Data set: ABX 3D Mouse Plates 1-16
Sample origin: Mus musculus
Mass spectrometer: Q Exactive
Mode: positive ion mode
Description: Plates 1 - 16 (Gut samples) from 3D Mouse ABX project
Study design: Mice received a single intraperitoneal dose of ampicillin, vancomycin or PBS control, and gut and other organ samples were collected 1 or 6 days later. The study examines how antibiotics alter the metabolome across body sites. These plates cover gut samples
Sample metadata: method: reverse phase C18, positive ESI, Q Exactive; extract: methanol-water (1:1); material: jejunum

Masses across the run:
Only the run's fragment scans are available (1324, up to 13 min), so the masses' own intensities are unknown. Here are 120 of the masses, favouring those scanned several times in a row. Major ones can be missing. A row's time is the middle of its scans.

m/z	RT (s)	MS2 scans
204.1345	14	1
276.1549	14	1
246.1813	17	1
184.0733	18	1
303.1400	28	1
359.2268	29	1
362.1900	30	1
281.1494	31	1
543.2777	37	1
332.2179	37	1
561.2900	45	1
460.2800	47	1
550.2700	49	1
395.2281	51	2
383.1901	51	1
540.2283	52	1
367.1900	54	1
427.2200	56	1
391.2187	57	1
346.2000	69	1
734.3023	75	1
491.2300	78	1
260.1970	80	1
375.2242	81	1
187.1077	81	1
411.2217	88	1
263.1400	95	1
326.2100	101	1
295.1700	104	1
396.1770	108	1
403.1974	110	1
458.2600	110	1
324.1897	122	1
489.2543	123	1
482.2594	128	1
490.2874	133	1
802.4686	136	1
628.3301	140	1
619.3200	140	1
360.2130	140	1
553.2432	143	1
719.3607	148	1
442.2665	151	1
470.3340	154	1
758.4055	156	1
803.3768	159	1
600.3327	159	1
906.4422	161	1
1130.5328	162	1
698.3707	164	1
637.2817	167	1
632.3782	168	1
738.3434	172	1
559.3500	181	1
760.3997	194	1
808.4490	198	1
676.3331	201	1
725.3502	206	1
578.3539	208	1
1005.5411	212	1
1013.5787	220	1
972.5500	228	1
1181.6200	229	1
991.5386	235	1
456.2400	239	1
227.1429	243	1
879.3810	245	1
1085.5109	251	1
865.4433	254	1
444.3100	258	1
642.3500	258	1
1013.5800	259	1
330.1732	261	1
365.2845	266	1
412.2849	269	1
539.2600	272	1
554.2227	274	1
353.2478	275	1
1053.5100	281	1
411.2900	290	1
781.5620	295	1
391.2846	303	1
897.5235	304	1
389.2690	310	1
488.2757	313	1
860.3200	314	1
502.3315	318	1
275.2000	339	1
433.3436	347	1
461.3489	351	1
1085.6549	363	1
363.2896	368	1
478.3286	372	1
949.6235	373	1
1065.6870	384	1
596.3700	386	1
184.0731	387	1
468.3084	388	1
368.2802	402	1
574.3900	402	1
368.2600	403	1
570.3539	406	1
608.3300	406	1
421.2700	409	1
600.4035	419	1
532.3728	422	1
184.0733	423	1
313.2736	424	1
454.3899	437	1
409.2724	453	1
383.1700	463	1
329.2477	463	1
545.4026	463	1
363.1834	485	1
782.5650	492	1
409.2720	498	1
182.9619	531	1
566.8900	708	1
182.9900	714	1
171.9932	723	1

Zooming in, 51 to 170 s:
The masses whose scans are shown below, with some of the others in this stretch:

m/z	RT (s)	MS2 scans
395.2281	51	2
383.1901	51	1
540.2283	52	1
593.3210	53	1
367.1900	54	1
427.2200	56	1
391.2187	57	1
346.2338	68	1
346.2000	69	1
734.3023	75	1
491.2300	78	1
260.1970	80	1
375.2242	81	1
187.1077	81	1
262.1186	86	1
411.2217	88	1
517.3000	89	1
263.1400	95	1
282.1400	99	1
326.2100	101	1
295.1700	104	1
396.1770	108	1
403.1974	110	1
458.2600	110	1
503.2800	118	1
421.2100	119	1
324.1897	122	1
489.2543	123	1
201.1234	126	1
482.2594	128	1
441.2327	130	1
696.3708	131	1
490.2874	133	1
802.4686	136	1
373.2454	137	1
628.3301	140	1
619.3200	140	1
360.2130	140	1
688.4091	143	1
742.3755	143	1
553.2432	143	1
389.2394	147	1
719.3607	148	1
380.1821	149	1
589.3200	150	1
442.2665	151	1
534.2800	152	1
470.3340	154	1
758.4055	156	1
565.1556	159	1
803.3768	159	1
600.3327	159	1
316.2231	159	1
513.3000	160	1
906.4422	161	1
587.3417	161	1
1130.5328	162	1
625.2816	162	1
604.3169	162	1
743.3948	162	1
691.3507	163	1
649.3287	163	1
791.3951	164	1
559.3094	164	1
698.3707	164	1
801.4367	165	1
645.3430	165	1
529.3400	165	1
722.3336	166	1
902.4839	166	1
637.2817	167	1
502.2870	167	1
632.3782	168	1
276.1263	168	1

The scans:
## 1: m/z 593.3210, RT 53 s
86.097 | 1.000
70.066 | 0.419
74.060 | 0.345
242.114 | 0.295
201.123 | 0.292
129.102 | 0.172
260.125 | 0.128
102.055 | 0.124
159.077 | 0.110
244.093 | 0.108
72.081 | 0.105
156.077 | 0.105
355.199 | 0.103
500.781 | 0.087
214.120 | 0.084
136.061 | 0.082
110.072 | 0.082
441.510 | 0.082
Small ions: 159.077 C6H11N2O3+, 156.077 C6H10N3O2+, 110.072 C5H8N3+, 102.055 C4H8NO2+, 86.097 C5H12N+, 74.060 C3H8NO+, 72.081 C4H10N+, 70.066 C4H8N+. Possible markers: 86.097 (leucine or isoleucine immonium), 70.066 (proline immonium). Formula: undetermined. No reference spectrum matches.

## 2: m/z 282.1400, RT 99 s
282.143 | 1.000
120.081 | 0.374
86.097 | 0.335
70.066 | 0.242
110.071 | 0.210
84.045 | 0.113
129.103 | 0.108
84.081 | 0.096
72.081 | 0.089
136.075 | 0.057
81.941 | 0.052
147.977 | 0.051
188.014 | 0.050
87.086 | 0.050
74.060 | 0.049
Small ions: 110.071 C5H8N3+, 74.060 C3H8NO+, 72.081 C4H10N+, 70.066 C4H8N+. Possible markers: 110.071 (histidine immonium), 70.066 (proline immonium). Formula: undetermined. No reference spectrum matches.

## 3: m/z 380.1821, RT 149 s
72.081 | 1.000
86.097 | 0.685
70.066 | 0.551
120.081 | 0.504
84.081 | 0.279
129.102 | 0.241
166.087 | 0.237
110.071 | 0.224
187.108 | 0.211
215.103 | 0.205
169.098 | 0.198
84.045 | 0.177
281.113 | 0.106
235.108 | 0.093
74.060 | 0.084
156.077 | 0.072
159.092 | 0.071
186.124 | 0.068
[M+H]+ of C18H25N3O6; a weak lead is Val-Asp-Phe, CC(C)C(N)C(=O)NC(CC(=O)O)C(=O)NC(Cc1ccccc1)C(=O)O or something close to it. Confidence 0.57.
Peak assignments: 281.113 = C13H17N2O5+ loss of C5H9NO; 235.108 = C12H15N2O3+; 215.103 = C9H15N2O4+; 187.108 = C8H15N2O3+; 186.124 = C8H16N3O2+; 169.098 = C8H13N2O2+; 166.087 = C9H12NO2+; 159.092 = C10H11N2+; 156.077 = C6H10N3O2+; 120.081 = C8H10N+; 110.071 = C5H8N3+; 86.097 = C5H12N+; 84.081 = C5H10N+; 84.045 = C4H6NO+; 74.060 = C3H8NO+; 72.081 = C4H10N+; 70.066 = C4H8N+

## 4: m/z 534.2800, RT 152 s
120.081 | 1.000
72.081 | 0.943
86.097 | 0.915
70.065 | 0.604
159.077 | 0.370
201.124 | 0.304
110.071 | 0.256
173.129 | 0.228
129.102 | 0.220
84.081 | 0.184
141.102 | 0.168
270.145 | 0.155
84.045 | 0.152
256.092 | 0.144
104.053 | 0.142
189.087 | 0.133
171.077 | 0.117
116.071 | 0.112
Small ions: 173.129 C8H17N2O2+, 171.077 C7H11N2O3+, 159.077 C6H11N2O3+, 141.102 C7H13N2O+, 120.081 C8H10N+, 116.071 C5H10NO2+, 110.071 C5H8N3+, 86.097 C5H12N+, 84.081 C5H10N+, 84.045 C4H6NO+, 72.081 C4H10N+, 70.065 C4H8N+. Possible markers: 120.081 (phenylalanine immonium), 110.071 (histidine immonium), 86.097 (leucine or isoleucine immonium). Ranked ion formulas (unconfirmed): C27H40N3O8+ 0.08. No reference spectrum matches.

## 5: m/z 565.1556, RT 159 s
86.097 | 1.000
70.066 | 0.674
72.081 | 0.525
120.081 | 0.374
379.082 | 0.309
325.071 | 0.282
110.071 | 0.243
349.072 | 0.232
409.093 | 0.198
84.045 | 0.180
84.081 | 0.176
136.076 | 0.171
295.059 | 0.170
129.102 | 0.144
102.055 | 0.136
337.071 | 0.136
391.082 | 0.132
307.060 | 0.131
Small ions: 136.076 C8H10NO+, 120.081 C8H10N+, 110.071 C5H8N3+, 102.055 C4H8NO2+, 86.097 C5H12N+, 84.081 C5H10N+, 84.045 C4H6NO+, 72.081 C4H10N+, 70.066 C4H8N+. Possible markers: 136.076 (tyrosine immonium), 120.081 (phenylalanine immonium), 110.071 (histidine immonium). Formula: undetermined. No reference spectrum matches.

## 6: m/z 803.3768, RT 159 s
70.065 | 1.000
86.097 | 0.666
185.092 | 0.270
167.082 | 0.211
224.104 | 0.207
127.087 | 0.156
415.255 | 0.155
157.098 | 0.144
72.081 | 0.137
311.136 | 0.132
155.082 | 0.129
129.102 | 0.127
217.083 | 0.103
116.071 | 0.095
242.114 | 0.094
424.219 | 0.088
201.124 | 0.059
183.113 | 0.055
Ion C33H55N8O15+, likely [M+H]+ of C33H54N8O15; structure open. Confidence 0.78.
Peak assignments: 242.114 = C10H16N3O4+; 224.104 = C10H14N3O3+; 201.124 = C9H17N2O3+; 185.092 = C8H13N2O3+; 183.113 = C9H15N2O2+; 167.082 = C8H11N2O2+; 157.098 = C7H13N2O2+; 155.082 = C7H11N2O2+; 127.087 = C6H11N2O+; 116.071 = C5H10NO2+; 86.097 = C5H12N+; 72.081 = C4H10N+; 70.065 = C4H8N+

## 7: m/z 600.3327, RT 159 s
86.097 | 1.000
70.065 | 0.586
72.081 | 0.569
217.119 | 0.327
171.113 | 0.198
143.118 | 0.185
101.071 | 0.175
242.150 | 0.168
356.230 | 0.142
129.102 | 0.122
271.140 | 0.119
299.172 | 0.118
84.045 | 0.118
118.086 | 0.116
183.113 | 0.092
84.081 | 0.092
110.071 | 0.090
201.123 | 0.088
Small ions: 171.113 C8H15N2O2+, 143.118 C7H15N2O+, 118.086 C5H12NO2+, 110.071 C5H8N3+, 101.071 C4H9N2O+, 86.097 C5H12N+, 84.081 C5H10N+, 84.045 C4H6NO+, 72.081 C4H10N+, 70.065 C4H8N+. Possible markers: 86.097 (leucine or isoleucine immonium), 70.065 (proline immonium). Formula: undetermined. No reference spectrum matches.

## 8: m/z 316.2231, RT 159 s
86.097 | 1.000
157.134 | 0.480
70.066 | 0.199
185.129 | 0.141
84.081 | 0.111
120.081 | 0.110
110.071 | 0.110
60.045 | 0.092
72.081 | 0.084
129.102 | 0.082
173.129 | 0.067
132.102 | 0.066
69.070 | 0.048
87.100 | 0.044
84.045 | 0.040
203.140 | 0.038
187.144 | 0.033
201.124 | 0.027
[M+H]+ of C15H29N3O4; a weak lead is Ala-Leu-Ile, CCC(C)C(NC(=O)C(CC(C)C)NC(=O)C(C)N)C(=O)O or something close to it. Confidence 0.51.
Peak assignments: 185.129 = C9H17N2O2+; 173.129 = C8H17N2O2+; 157.134 = C8H17N2O+; 132.102 = C6H14NO2+; 120.081 = C8H10N+; 110.071 = C5H8N3+; 86.097 = C5H12N+; 84.081 = C5H10N+; 72.081 = C4H10N+; 70.066 = C4H8N+; 69.070 = C5H9+; 60.045 = C2H6NO+

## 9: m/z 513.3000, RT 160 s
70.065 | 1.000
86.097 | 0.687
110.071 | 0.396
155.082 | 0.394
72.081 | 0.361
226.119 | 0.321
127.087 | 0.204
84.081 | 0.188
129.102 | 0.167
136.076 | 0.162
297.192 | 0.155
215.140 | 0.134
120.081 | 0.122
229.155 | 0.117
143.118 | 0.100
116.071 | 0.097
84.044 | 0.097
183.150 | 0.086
Small ions: 155.082 C7H11N2O2+, 143.118 C7H15N2O+, 136.076 C8H10NO+, 127.087 C6H11N2O+, 120.081 C8H10N+, 116.071 C5H10NO2+, 110.071 C5H8N3+, 86.097 C5H12N+, 84.081 C5H10N+, 84.044 C4H6NO+, 72.081 C4H10N+, 70.065 C4H8N+. Possible markers: 136.076 (tyrosine immonium), 110.071 (histidine immonium), 86.097 (leucine or isoleucine immonium). Formula: undetermined. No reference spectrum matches.

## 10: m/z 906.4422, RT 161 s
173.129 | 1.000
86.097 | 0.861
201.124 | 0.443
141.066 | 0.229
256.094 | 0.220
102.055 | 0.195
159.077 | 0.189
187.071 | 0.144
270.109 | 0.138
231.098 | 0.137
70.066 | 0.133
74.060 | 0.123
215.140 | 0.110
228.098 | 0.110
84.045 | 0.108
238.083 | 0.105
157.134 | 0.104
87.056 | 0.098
Ion formula probably C37H64N9O17+. Confidence 0.80.
Peak assignments: 270.109 = C11H16N3O5+; 238.083 = C10H12N3O4+; 231.098 = C9H15N2O5+; 228.098 = C9H14N3O4+; 215.140 = C10H19N2O3+; 201.124 = C9H17N2O3+; 187.071 = C7H11N2O4+; 173.129 = C8H17N2O2+; 159.077 = C6H11N2O3+; 157.134 = C8H17N2O+; 141.066 = C6H9N2O2+; 102.055 = C4H8NO2+; 87.056 = C3H7N2O+; 86.097 = C5H12N+; 84.045 = C4H6NO+; 74.060 = C3H8NO+; 70.066 = C4H8N+

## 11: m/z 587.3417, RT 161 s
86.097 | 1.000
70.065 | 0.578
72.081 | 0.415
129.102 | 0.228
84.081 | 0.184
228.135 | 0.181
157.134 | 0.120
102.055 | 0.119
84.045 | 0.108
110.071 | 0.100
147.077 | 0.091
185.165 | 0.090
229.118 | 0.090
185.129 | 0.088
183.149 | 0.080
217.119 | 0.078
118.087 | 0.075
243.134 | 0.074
Ion C26H47N6O9+, likely [M+H]+ of C26H46N6O9; structure open. A better scan would help confirm this. Confidence 0.82.
Peak assignments: 243.134 = C11H19N2O4+; 229.118 = C10H17N2O4+; 228.135 = C10H18N3O3+; 217.119 = C9H17N2O4+; 185.165 = C10H21N2O+; 185.129 = C9H17N2O2+; 183.149 = C10H19N2O+; 157.134 = C8H17N2O+; 147.077 = C5H11N2O3+; 118.087 = C5H12NO2+; 110.071 = C5H8N3+; 102.055 = C4H8NO2+; 86.097 = C5H12N+; 84.081 = C5H10N+; 84.045 = C4H6NO+; 72.081 = C4H10N+; 70.065 = C4H8N+

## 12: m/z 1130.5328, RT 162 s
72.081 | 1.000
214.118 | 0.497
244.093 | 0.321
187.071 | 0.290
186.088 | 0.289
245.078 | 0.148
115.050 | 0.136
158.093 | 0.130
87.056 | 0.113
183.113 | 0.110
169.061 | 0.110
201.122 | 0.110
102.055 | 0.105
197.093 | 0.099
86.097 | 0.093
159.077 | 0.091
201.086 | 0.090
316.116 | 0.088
Small ions: 169.061 C7H9N2O3+, 159.077 C6H11N2O3+, 158.093 C6H12N3O2+, 115.050 C4H7N2O2+, 102.055 C4H8NO2+, 87.056 C3H7N2O+, 86.097 C5H12N+, 72.081 C4H10N+. Formula: undetermined. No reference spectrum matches.

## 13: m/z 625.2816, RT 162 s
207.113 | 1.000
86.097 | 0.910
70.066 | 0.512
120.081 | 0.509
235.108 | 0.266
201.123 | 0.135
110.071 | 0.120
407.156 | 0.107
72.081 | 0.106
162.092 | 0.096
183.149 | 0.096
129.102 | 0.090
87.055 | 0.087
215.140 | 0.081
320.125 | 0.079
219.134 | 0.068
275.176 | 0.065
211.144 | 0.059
Ion formula probably C27H41N6O11+. Confidence 0.53.
Peak assignments: 320.125 = C15H18N3O5+; 275.176 = C16H23N2O2+; 235.108 = C12H15N2O3+; 219.134 = C9H19N2O4+; 215.140 = C10H19N2O3+; 211.144 = C11H19N2O2+; 207.113 = C11H15N2O2+; 201.123 = C9H17N2O3+; 183.149 = C10H19N2O+; 162.092 = C10H12NO+; 120.081 = C8H10N+; 110.071 = C5H8N3+; 87.055 = C3H7N2O+; 86.097 = C5H12N+; 72.081 = C4H10N+; 70.066 = C4H8N+

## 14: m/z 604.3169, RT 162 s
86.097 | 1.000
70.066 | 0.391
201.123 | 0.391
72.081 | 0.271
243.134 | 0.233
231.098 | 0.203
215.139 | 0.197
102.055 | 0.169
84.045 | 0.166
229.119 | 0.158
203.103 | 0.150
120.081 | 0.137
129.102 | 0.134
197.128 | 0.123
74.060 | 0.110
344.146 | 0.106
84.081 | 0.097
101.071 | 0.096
Ion C26H46N5O11+, likely [M+H]+ of C26H45N5O11; structure open. Confidence 0.79.
Peak assignments: 344.146 = C14H22N3O7+; 243.134 = C11H19N2O4+; 231.098 = C9H15N2O5+; 229.119 = C10H17N2O4+; 215.139 = C10H19N2O3+; 203.103 = C8H15N2O4+; 201.123 = C9H17N2O3+; 197.128 = C10H17N2O2+; 120.081 = C8H10N+; 102.055 = C4H8NO2+; 101.071 = C4H9N2O+; 86.097 = C5H12N+; 84.081 = C5H10N+; 84.045 = C4H6NO+; 74.060 = C3H8NO+; 72.081 = C4H10N+; 70.066 = C4H8N+

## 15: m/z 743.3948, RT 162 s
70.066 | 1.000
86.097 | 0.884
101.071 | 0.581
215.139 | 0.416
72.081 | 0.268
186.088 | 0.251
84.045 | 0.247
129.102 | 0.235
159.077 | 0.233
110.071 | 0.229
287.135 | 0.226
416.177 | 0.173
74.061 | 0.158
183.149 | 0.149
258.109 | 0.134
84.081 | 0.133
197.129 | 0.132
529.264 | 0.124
Ion formula probably C32H55N8O12+. A better scan would help confirm this. Confidence 0.65.
Peak assignments: 215.139 = C10H19N2O3+; 197.129 = C10H17N2O2+; 186.088 = C7H12N3O3+; 183.149 = C10H19N2O+; 159.077 = C6H11N2O3+; 110.071 = C5H8N3+; 101.071 = C4H9N2O+; 86.097 = C5H12N+; 84.081 = C5H10N+; 84.045 = C4H6NO+; 74.061 = C3H8NO+; 72.081 = C4H10N+; 70.066 = C4H8N+

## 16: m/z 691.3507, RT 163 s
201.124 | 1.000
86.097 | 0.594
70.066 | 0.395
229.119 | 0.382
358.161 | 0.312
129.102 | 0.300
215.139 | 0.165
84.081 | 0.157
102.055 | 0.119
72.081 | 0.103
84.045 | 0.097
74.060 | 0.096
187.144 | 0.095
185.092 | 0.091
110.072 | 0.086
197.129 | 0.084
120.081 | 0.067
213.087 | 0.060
Ion formula probably C29H51N6O13+. Confidence 0.82.
Peak assignments: 358.161 = C15H24N3O7+; 229.119 = C10H17N2O4+; 215.139 = C10H19N2O3+; 213.087 = C9H13N2O4+; 201.124 = C9H17N2O3+; 197.129 = C10H17N2O2+; 187.144 = C9H19N2O2+; 185.092 = C8H13N2O3+; 120.081 = C8H10N+; 110.072 = C5H8N3+; 102.055 = C4H8NO2+; 86.097 = C5H12N+; 84.081 = C5H10N+; 84.045 = C4H6NO+; 74.060 = C3H8NO+; 72.081 = C4H10N+; 70.066 = C4H8N+

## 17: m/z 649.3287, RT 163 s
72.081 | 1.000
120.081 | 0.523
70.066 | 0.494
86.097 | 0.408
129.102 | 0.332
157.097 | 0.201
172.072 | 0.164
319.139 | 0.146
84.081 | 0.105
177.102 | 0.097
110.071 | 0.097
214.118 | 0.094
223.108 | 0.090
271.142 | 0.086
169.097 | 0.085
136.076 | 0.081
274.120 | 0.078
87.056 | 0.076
Ion C29H45N8O9+, likely [M+H]+ of C29H44N8O9; structure open. Confidence 0.84.
Peak assignments: 319.139 = C14H23O8+; 274.120 = C14H16N3O3+; 271.142 = C12H15N8+; 223.108 = C11H15N2O3+; 214.118 = C9H16N3O3+; 177.102 = C10H13N2O+; 172.072 = C6H10N3O3+; 169.097 = C8H13N2O2+; 157.097 = C7H13N2O2+; 136.076 = C8H10NO+; 120.081 = C8H10N+; 110.071 = C5H8N3+; 87.056 = C3H7N2O+; 86.097 = C5H12N+; 84.081 = C5H10N+; 72.081 = C4H10N+; 70.066 = C4H8N+

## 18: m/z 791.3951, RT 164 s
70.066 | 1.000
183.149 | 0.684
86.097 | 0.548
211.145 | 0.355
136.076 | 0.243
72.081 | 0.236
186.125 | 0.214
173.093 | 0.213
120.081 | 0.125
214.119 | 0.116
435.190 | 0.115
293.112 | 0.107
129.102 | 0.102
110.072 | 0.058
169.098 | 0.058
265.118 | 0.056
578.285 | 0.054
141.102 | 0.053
Ion C36H55N8O12+, likely [M+H]+ of C36H54N8O12; structure open. Confidence 0.81.
Peak assignments: 293.112 = C12H15N5O4+•; 265.118 = C13H17N2O4+; 214.119 = C9H16N3O3+; 211.145 = C11H19N2O2+; 186.125 = C8H16N3O2+; 183.149 = C10H19N2O+; 173.093 = C7H13N2O3+; 169.098 = C8H13N2O2+; 141.102 = C7H13N2O+; 136.076 = C8H10NO+; 120.081 = C8H10N+; 110.072 = C5H8N3+; 86.097 = C5H12N+; 72.081 = C4H10N+; 70.066 = C4H8N+

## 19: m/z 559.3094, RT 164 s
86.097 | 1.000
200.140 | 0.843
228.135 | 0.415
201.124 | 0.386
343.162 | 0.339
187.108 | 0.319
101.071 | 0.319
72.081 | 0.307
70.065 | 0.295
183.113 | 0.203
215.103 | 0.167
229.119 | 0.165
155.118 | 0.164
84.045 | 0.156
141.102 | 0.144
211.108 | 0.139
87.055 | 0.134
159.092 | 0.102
Ion formula probably C24H43N6O9+. This ion alone may not settle the call. Confidence 0.63.
Peak assignments: 343.162 = C14H23N4O6+; 229.119 = C10H17N2O4+; 228.135 = C10H18N3O3+; 215.103 = C9H15N2O4+; 211.108 = C10H15N2O3+; 201.124 = C9H17N2O3+; 200.140 = C9H18N3O2+; 187.108 = C8H15N2O3+; 183.113 = C9H15N2O2+; 159.092 = C10H11N2+; 155.118 = C8H15N2O+; 141.102 = C7H13N2O+; 101.071 = C4H9N2O+; 87.055 = C3H7N2O+; 86.097 = C5H12N+; 84.045 = C4H6NO+; 72.081 = C4H10N+; 70.065 = C4H8N+

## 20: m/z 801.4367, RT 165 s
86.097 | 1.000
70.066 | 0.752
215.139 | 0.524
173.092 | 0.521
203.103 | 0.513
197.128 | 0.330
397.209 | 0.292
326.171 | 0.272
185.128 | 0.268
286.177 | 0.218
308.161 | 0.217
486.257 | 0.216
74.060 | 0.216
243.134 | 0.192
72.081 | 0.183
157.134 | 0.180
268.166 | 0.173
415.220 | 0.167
Small ions: 173.092 C7H13N2O3+, 157.134 C8H17N2O+, 86.097 C5H12N+, 74.060 C3H8NO+, 72.081 C4H10N+, 70.066 C4H8N+. Possible markers: 86.097 (leucine or isoleucine immonium), 70.066 (proline immonium). Formula: undetermined. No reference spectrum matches.

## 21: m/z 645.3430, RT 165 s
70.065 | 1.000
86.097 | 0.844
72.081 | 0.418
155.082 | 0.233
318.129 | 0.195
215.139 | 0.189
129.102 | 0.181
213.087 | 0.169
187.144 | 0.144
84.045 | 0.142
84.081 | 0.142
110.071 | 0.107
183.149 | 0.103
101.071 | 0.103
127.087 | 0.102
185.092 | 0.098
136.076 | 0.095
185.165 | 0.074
Ion formula probably C28H49N6O11+. This ion alone may not settle the call. Confidence 0.67.
Peak assignments: 318.129 = C12H20N3O7+; 215.139 = C10H19N2O3+; 213.087 = C9H13N2O4+; 187.144 = C9H19N2O2+; 185.165 = C10H21N2O+; 185.092 = C8H13N2O3+; 183.149 = C10H19N2O+; 155.082 = C7H11N2O2+; 136.076 = C8H10NO+; 127.087 = C6H11N2O+; 110.071 = C5H8N3+; 101.071 = C4H9N2O+; 86.097 = C5H12N+; 84.081 = C5H10N+; 84.045 = C4H6NO+; 72.081 = C4H10N+; 70.065 = C4H8N+

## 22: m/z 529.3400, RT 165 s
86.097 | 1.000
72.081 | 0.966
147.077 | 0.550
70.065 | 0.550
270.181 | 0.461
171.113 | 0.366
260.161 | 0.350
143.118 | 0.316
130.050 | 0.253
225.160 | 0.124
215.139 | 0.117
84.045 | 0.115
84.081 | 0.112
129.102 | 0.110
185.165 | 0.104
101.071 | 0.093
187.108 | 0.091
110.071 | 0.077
Small ions: 171.113 C8H15N2O2+, 147.077 C5H11N2O3+, 143.118 C7H15N2O+, 130.050 C5H8NO3+, 110.071 C5H8N3+, 101.071 C4H9N2O+, 86.097 C5H12N+, 84.081 C5H10N+, 84.045 C4H6NO+, 72.081 C4H10N+, 70.065 C4H8N+. Possible markers: 86.097 (leucine or isoleucine immonium), 70.065 (proline immonium). Formula: undetermined. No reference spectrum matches.

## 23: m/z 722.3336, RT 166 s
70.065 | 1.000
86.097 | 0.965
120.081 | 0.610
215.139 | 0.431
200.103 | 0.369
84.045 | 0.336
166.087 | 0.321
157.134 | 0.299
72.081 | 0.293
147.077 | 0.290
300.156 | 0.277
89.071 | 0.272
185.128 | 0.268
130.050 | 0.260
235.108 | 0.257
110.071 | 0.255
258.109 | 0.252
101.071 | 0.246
Ion C32H48N7O12+, likely [M+H]+ of C32H47N7O12; structure open. Confidence 0.82.
Peak assignments: 300.156 = C13H22N3O5+; 258.109 = C10H16N3O5+; 235.108 = C12H15N2O3+; 215.139 = C10H19N2O3+; 200.103 = C8H14N3O3+; 185.128 = C9H17N2O2+; 166.087 = C9H12NO2+; 157.134 = C8H17N2O+; 147.077 = C5H11N2O3+; 130.050 = C5H8NO3+; 120.081 = C8H10N+; 110.071 = C5H8N3+; 101.071 = C4H9N2O+; 89.071 = C3H9N2O+; 86.097 = C5H12N+; 84.045 = C4H6NO+; 72.081 = C4H10N+; 70.065 = C4H8N+

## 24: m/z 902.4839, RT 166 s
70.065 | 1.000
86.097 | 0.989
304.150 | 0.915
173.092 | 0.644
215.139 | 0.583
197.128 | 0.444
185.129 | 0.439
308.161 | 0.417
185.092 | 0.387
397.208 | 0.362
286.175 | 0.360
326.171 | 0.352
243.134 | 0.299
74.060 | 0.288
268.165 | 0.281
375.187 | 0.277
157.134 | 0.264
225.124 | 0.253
Ion formula probably C39H68N9O15+. Confidence 0.66.
Peak assignments: 326.171 = C15H24N3O5+; 308.161 = C15H22N3O4+; 304.150 = C12H22N3O6+; 286.175 = C11H22N6O3+•; 268.165 = C11H20N6O2+•; 243.134 = C11H19N2O4+; 225.124 = C11H17N2O3+; 215.139 = C10H19N2O3+; 197.128 = C10H17N2O2+; 185.129 = C9H17N2O2+; 185.092 = C8H13N2O3+; 173.092 = C7H13N2O3+; 157.134 = C8H17N2O+; 86.097 = C5H12N+; 74.060 = C3H8NO+; 70.065 = C4H8N+

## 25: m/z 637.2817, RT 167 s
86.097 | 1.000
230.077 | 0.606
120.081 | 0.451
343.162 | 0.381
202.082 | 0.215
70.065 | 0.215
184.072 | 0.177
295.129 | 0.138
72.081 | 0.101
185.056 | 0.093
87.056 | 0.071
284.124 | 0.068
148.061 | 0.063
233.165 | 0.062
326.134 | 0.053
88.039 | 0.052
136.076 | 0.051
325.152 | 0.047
Ion C28H41N6O11+, likely [M+H]+ of C28H40N6O11; structure open. Confidence 0.83.
Peak assignments: 343.162 = C14H23N4O6+; 325.152 = C14H21N4O5+; 295.129 = C14H19N2O5+; 233.165 = C14H21N2O+; 230.077 = C8H12N3O5+; 202.082 = C7H12N3O4+; 185.056 = C7H9N2O4+; 184.072 = C7H10N3O3+; 148.061 = C5H10NO4+; 136.076 = C8H10NO+; 120.081 = C8H10N+; 88.039 = C3H6NO2+; 87.056 = C3H7N2O+; 86.097 = C5H12N+; 72.081 = C4H10N+; 70.065 = C4H8N+
Chance of each structure for C28H40N6O11 [M+H]+: CCC(C)C(NC(=O)C(CC(=O)O)NC(=O)C(N)CC(N)=O)C(=O)NC(Cc1ccccc1)C(=O)NC(CCC(=O)O)C(=O)O (in silico) (0.15); not listed (0.85)

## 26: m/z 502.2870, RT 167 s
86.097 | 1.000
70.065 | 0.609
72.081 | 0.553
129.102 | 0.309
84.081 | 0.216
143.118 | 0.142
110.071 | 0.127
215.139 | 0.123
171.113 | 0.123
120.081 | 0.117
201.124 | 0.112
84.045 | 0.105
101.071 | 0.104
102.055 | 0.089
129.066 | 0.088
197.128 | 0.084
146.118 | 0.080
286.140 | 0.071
Ion formula probably C22H40N5O8+. Confidence 0.68.
Peak assignments: 286.140 = C12H20N3O5+; 215.139 = C10H19N2O3+; 201.124 = C9H17N2O3+; 197.128 = C10H17N2O2+; 171.113 = C8H15N2O2+; 146.118 = C7H16NO2+; 143.118 = C7H15N2O+; 129.066 = C5H9N2O2+; 120.081 = C8H10N+; 110.071 = C5H8N3+; 102.055 = C4H8NO2+; 101.071 = C4H9N2O+; 86.097 = C5H12N+; 84.081 = C5H10N+; 84.045 = C4H6NO+; 72.081 = C4H10N+; 70.065 = C4H8N+

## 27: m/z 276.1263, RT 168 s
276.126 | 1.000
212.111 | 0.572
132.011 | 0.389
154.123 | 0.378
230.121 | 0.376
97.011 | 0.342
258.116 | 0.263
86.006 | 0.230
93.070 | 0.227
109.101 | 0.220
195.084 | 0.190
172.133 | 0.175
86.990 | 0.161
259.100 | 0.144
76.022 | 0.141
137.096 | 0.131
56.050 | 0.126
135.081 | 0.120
Tentatively 2-(7-carboxyheptyl)-1,3-thiazolidine-4-carboxylic acid, O=C(O)CCCCCCCC1NC(C(=O)O)CS1 (C12H21NO4S, [M+H]+). Confidence 0.68. Class: Carboxylic acids and derivatives.
Peak assignments: 276.126 = precursor; 259.100 = C12H19O4S+ loss of NH3; 258.116 = C12H20NO3S+ loss of H2O; 230.121 = C11H20NO2S+ loss of CH2O2; 212.111 = C11H18NOS+ loss of CH2O2 + H2O; 195.084 = C11H15OS+; 172.133 = C9H18NO2+; 154.123 = C9H16NO+; 137.096 = C9H13O+; 135.081 = C9H11O+; 132.011 = C4H6NO2S+; 109.101 = C8H13+; 97.011 = C5H5S+; 93.070 = C7H9+; 86.990 = C3H3OS+; 86.006 = C3H4NS+; 76.022 = C2H6NS+; 56.050 = C3H6N+
Chance of each structure for C12H21NO4S [M+H]+: 2-(7-carboxyheptyl)-1,3-thiazolidine-4-carboxylic acid, O=C(O)CCCCCCCC1NC(C(=O)O)CS1 (0.68); not listed (0.32)

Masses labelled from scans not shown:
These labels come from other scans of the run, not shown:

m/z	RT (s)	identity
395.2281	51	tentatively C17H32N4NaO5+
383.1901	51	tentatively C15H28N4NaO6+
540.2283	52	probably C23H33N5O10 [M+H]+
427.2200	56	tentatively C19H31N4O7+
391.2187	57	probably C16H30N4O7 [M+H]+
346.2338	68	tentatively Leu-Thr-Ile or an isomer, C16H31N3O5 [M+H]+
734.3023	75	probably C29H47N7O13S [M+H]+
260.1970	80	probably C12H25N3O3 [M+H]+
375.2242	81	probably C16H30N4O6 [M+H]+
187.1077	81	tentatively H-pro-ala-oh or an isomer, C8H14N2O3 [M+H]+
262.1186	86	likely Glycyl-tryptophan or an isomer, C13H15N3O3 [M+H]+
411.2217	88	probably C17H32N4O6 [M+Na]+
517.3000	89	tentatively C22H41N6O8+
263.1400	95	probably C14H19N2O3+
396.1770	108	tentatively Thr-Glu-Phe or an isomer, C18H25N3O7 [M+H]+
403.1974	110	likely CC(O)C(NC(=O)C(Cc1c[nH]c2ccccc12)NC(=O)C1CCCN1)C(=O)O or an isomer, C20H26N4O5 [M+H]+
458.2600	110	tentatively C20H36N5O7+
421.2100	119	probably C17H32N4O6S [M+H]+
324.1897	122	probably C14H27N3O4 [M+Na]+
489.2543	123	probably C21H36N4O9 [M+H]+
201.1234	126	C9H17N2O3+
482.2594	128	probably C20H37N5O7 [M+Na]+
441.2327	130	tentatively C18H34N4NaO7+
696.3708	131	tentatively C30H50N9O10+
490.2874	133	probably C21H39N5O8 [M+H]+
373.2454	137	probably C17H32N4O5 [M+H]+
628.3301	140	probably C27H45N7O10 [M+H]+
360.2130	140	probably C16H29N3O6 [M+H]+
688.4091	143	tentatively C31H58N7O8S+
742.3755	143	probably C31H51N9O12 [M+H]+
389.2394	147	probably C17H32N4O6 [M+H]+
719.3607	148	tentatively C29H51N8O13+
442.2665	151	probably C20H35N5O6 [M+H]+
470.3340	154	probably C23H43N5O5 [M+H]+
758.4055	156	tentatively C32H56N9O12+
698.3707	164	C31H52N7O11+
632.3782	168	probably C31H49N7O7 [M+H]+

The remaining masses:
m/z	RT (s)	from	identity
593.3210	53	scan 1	unknown
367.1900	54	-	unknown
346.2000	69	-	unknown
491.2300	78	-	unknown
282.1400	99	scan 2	unknown
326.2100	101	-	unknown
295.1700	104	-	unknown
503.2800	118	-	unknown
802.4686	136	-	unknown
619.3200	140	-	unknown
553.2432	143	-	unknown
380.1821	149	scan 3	tentatively Val-Asp-Phe or an isomer, C18H25N3O6 [M+H]+
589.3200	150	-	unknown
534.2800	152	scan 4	unknown
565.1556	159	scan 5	unknown
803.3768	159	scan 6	probably C33H54N8O15 [M+H]+
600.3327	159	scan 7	unknown
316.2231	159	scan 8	tentatively Ala-Leu-Ile or an isomer, C15H29N3O4 [M+H]+
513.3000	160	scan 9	unknown
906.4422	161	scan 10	tentatively C37H64N9O17+
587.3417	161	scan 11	probably C26H46N6O9 [M+H]+
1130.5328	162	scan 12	unknown
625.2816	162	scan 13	tentatively C27H41N6O11+
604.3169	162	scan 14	probably C26H45N5O11 [M+H]+
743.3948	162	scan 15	tentatively C32H55N8O12+
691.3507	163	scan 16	tentatively C29H51N6O13+
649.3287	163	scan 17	probably C29H44N8O9 [M+H]+
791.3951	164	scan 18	probably C36H54N8O12 [M+H]+
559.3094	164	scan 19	tentatively C24H43N6O9+
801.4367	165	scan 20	unknown
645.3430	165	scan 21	tentatively C28H49N6O11+
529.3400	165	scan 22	unknown
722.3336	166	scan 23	probably C32H47N7O12 [M+H]+
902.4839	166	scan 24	tentatively C39H68N9O15+
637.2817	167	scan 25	probably C28H40N6O11 [M+H]+
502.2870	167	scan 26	tentatively C22H40N5O8+
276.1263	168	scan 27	tentatively 2-(7-carboxyheptyl)-1,3-thiazolidine-4-carboxylic acid, C12H21NO4S [M+H]+